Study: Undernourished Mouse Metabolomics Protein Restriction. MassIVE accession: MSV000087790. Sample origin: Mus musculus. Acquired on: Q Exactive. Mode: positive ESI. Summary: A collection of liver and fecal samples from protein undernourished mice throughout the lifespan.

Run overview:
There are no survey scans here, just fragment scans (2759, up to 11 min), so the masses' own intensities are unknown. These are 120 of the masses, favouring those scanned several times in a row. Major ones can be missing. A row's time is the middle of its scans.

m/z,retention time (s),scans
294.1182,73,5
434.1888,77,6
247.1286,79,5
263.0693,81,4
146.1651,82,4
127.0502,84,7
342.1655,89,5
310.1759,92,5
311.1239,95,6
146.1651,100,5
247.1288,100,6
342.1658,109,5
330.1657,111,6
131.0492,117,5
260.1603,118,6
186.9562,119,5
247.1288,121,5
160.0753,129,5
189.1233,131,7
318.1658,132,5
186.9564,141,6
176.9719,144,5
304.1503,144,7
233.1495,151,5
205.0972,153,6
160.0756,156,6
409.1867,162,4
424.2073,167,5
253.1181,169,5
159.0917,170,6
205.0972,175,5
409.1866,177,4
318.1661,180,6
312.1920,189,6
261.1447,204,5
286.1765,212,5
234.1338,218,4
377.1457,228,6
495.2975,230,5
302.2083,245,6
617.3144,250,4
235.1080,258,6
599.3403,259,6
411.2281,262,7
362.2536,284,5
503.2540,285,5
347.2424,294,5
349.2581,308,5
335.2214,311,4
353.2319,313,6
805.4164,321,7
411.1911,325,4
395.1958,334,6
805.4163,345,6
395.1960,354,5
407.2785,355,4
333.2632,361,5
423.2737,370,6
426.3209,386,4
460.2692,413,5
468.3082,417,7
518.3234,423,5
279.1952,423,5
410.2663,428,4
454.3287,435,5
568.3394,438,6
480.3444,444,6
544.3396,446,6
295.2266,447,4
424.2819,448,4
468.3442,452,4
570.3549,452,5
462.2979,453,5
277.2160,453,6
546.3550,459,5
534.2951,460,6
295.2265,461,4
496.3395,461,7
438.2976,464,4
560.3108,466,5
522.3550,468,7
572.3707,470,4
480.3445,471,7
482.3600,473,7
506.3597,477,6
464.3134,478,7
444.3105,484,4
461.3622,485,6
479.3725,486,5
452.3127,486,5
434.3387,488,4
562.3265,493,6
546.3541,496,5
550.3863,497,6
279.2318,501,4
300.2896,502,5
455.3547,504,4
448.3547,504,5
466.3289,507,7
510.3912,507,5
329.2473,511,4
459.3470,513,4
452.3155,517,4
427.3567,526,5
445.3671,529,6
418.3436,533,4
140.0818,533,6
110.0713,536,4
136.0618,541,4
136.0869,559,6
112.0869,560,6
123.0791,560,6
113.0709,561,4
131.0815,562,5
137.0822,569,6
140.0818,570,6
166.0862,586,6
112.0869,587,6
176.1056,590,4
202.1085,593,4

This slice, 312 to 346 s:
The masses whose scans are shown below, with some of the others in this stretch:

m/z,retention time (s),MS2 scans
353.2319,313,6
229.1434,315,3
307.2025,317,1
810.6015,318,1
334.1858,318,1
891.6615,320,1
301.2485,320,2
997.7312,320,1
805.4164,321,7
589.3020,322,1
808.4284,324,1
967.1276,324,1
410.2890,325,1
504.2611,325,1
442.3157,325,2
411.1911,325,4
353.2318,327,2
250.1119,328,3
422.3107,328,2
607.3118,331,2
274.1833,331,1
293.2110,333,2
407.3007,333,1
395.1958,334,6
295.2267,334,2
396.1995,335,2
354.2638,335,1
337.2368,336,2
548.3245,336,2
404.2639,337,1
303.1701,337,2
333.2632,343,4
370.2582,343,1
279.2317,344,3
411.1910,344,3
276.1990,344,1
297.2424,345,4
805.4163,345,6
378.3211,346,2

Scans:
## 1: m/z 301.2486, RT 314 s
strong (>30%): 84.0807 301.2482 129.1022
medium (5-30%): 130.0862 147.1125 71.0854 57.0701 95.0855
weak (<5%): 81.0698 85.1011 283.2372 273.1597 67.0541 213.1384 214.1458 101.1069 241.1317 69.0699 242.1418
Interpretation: Assigned ions: 147.1125 C6H15N2O2+, 130.0862 C6H12NO2+, 129.1022 C6H13N2O+, 84.0807 C5H10N+, 71.0854 C5H11+, 57.0701 C4H9+. Likely formula C16H32N2O3 ([M+H]+, ion C16H33N2O3+). Confidence 0.99. Class: Carboxylic acids and derivatives.

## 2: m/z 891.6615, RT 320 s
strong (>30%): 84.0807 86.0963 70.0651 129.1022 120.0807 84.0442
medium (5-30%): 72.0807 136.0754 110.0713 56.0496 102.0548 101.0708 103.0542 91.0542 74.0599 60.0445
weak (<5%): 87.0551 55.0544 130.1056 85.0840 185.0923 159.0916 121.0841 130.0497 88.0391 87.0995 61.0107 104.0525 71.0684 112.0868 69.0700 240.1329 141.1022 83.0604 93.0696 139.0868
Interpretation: Low-mass fragments fit 129.1022 C6H13N2O+, 120.0807 C8H10N+, 86.0963 C5H12N+, 84.0807 C5H10N+, 70.0651 C4H8N+. Often a marker: 120.0807 (phenylalanine immonium), 86.0963 (leucine or isoleucine immonium), 84.0807 (lysine or pipecolate immonium); isomers are possible.

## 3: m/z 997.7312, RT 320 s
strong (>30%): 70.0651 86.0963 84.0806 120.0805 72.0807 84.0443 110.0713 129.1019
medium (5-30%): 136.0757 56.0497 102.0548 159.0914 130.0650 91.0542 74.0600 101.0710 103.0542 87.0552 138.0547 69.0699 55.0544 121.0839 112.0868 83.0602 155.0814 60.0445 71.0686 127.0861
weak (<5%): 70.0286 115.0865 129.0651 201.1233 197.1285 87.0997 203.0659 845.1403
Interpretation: Low-mass fragments fit 120.0805 C8H10N+, 86.0963 C5H12N+, 84.0806 C5H10N+, 72.0807 C4H10N+, 70.0651 C4H8N+. Often a marker: 120.0805 (phenylalanine immonium), 86.0963 (leucine or isoleucine immonium), 84.0806 (lysine or pipecolate immonium); isomers are possible.

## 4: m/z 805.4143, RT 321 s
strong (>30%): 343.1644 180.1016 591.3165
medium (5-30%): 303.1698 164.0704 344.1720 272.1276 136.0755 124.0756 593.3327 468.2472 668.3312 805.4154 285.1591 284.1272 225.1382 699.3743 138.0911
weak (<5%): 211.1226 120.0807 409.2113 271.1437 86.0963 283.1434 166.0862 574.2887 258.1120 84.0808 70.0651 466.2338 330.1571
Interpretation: Low-mass fragments fit 138.0911 C8H12NO+, 136.0755 C8H10NO+, 124.0756 C7H10NO+.

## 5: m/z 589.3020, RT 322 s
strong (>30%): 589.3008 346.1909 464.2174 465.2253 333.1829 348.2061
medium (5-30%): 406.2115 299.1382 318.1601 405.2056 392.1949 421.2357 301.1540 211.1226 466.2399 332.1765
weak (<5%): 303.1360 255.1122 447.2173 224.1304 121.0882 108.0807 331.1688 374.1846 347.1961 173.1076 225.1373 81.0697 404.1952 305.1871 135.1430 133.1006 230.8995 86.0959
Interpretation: Likely formula C33H40N4O6 ([M+H]+, ion C33H41N4O6+). Confidence 0.85. Class: Tetrapyrroles and derivatives.
Structure candidates for C33H40N4O6 [M+H]+, most likely first:
0.10 CC=C1C(=CC2=NC(=Cc3[nH]c(CC4NC(=O)C(CC)=C4C)c(C)c3CCC(=O)O)C(CCC(=O)O)=C2C)NC(=O)C1C (in silico)
0.90 other

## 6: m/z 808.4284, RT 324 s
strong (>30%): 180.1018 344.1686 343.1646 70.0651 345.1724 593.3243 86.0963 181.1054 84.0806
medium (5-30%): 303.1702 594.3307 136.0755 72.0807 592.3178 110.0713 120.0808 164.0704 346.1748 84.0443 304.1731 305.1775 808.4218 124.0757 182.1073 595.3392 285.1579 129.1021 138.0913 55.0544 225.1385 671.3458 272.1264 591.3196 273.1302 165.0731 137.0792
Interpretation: Low-mass fragments fit 136.0755 C8H10NO+, 86.0963 C5H12N+, 84.0806 C5H10N+, 72.0807 C4H10N+, 70.0651 C4H8N+. Often a marker: 136.0755 (tyrosine immonium), 86.0963 (leucine or isoleucine immonium), 84.0806 (lysine or pipecolate immonium); isomers are possible.

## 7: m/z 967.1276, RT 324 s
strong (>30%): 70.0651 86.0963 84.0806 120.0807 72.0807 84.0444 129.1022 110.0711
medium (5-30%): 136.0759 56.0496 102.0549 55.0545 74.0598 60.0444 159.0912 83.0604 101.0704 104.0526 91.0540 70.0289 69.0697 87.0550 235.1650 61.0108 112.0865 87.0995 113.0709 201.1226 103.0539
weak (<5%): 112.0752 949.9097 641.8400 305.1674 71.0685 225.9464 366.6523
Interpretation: Low-mass fragments fit 120.0807 C8H10N+, 86.0963 C5H12N+, 84.0806 C5H10N+, 72.0807 C4H10N+, 70.0651 C4H8N+. Often a marker: 120.0807 (phenylalanine immonium), 86.0963 (leucine or isoleucine immonium), 84.0806 (lysine or pipecolate immonium); isomers are possible.

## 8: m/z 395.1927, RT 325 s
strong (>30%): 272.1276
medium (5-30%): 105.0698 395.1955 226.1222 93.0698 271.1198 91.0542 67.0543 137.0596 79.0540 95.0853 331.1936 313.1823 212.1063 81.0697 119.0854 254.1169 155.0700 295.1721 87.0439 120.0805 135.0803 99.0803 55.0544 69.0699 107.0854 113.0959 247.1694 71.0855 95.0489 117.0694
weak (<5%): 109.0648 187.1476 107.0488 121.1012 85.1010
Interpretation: Tentative formulas, best first: C18H27N4O6+ 0.12. Low-mass fragments fit 137.0596 C8H9O2+, 105.0698 C8H9+, 93.0698 C7H9+, 91.0542 C7H7+, 67.0543 C5H7+. Often a marker: 91.0542 (benzyl or tropylium); isomers are possible.

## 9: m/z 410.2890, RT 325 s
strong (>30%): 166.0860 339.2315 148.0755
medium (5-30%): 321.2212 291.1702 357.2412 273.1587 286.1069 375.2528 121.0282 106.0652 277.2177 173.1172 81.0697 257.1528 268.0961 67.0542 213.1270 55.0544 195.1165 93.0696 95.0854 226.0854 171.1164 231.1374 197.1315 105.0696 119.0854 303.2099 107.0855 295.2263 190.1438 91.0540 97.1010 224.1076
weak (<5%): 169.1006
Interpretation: Ion formula C23H40NO5+; adduct and structure open. Confidence 0.92. Class: Steroids and steroid derivatives. This scan alone may not settle the call.

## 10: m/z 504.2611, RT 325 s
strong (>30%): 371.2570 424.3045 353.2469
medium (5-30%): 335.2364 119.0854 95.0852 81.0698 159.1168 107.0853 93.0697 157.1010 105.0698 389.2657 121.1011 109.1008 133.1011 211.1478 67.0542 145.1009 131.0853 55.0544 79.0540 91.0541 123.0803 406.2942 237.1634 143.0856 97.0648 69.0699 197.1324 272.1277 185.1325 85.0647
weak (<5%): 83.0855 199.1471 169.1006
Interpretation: Ion formula C24H42NO8S+; adduct and structure open.

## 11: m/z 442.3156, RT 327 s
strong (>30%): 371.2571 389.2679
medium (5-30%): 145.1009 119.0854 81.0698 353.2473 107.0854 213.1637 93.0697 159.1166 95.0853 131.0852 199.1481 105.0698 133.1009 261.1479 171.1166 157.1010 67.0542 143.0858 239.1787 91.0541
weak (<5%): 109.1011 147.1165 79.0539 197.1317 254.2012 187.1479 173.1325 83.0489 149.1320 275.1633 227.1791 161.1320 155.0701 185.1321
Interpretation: Fragment formulas: 389.2679 C24H37O4+, 371.2571 C24H35O3+, 145.1009 C11H13+, 119.0854 C9H11+. [M+NH4]+ of C24H40O6; a weak lead is alpha-Phocaecholic acid, CC(CC(O)C(=O)O)C1CCC2C3C(O)CC4CC(O)CCC4(C)C3CC(O)C12C or something close to it. Confidence 0.52.
Structure candidates for C24H40O6 [M+NH4]+, most likely first:
0.30 alpha-Phocaecholic acid, CC(CC(O)C(=O)O)C1CCC2C3C(O)CC4CC(O)CCC4(C)C3CC(O)C12C
0.11 CC(CC(O)C(=O)O)C1CC(O)C2C3C(O)CC4CC(O)CCC4(C)C3CCC12C
0.08 1b,3a,7b-Trihydroxy-5b-cholanoic acid, CC12CCC3C(C(O)CC4CC(O)CC(O)C43C)C1CCC2C(O)CCCC(=O)O
0.04 CC(CCC(=O)O)C1CCC2C3C(O)CC4CC(O)CCC4(CO)C3CC(O)C12C
0.03 CC(CCC(=O)O)C1(O)CCC2C3C(O)CC4CC(O)CCC4(C)C3CC(O)C21C
0.44 other

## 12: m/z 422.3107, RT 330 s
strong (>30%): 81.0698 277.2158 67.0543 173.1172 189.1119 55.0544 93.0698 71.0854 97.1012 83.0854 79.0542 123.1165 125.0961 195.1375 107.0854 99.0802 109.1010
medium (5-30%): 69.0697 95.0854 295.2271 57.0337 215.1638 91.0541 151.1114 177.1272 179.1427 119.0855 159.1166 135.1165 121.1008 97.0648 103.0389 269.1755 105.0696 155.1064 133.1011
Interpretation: Assigned product ions: 277.2158 C18H29O2+, 173.1172 C9H17O3+, 81.0698 C6H9+, 67.0543 C5H7+. Likely the lipid MG 18:1;O3 (C21H40O7, [M+NH4]+). Confidence 0.83.

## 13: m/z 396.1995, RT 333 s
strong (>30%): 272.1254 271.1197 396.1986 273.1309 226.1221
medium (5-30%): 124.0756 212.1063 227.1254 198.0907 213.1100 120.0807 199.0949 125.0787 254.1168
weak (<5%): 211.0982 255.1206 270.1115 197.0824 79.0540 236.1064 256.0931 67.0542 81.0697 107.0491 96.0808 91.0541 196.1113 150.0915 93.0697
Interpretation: Tentative composition C23H27N2O4+. What was isolated is the M+1 isotope of that ion. Confidence 0.73.

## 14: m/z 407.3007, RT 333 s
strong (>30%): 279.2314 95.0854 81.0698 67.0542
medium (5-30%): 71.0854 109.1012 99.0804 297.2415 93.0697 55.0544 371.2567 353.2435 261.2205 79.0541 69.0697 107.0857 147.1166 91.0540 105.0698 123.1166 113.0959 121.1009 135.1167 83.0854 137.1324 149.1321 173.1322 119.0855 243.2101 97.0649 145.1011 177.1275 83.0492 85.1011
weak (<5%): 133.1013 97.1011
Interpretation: Tentative composition C21H43O7+. Confidence 0.65.

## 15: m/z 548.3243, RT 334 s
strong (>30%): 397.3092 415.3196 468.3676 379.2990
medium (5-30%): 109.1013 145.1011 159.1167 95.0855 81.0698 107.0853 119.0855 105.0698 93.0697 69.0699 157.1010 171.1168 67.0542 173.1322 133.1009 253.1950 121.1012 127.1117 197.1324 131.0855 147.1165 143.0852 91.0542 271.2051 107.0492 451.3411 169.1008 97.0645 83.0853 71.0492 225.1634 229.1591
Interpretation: Assigned product ions: 468.3676 C27H50NO5+, 159.1167 C12H15+, 145.1011 C11H13+, 109.1013 C8H13+. Ion formula C27H50NO8S+; adduct and structure open. Confidence 1.00. Class: Steroids and steroid derivatives.

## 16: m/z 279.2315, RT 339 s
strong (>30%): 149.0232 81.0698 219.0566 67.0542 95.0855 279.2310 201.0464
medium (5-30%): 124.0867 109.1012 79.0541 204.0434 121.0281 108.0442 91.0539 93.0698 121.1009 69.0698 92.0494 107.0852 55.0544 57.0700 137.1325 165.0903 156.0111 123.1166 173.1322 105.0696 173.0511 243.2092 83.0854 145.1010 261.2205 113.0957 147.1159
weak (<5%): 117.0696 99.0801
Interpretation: Fragments: 81.0698 C6H9+, 67.0542 C5H7+. Ion formula C18H31O2+; adduct and structure open.

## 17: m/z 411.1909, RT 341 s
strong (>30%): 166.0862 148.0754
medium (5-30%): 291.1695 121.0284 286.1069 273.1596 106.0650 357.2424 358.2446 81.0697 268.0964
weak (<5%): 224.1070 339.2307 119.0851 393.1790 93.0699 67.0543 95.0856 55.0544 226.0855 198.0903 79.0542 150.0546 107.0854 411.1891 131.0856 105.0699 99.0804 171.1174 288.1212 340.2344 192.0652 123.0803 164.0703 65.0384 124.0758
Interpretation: Likely formula C23H26N2O5 ([M+H]+, ion C23H27N2O5+). Confidence 0.83.

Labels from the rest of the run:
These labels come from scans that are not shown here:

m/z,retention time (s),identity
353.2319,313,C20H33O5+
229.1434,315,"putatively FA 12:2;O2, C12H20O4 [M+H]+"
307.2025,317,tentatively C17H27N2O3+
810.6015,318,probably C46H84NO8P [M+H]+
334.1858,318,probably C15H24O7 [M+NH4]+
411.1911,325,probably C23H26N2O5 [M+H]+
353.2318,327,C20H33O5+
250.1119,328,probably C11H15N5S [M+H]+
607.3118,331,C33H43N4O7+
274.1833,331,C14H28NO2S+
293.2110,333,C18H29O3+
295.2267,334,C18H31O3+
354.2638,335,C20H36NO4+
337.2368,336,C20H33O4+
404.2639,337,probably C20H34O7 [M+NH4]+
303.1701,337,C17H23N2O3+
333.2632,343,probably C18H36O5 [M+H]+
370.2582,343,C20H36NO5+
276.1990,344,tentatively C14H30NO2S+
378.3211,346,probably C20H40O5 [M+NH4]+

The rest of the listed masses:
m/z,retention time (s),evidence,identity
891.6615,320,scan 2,unlabelled
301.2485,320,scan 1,probably C16H32N2O3 [M+H]+
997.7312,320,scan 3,unlabelled
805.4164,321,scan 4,unlabelled
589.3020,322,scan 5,probably C33H40N4O6 [M+H]+
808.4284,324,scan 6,unlabelled
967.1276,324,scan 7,unlabelled
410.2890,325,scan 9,probably C23H40NO5+
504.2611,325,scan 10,probably C24H42NO8S+
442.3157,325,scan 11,"tentatively alpha-Phocaecholic acid or an isomer, C24H40O6 [M+NH4]+"
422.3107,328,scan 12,"likely MG 18:1;O3, C21H40O7 [M+NH4]+"
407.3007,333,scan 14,tentatively C21H43O7+
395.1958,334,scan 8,unlabelled
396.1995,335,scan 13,perhaps an isotope peak of C23H27N2O4+
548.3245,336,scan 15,C27H50NO8S+
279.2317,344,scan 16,probably C18H31O2+
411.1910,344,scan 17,probably C23H26N2O5 [M+H]+
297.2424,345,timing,probably [M+H-2H2O]+ of the molecule that gives 333.2632 (C18H36O5)
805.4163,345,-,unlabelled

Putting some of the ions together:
- At 343 s, 2 masses probably come from one molecule, C18H36O5: 333.2632 [M+H]+ and 297.2424 [M+H-2H2O]+.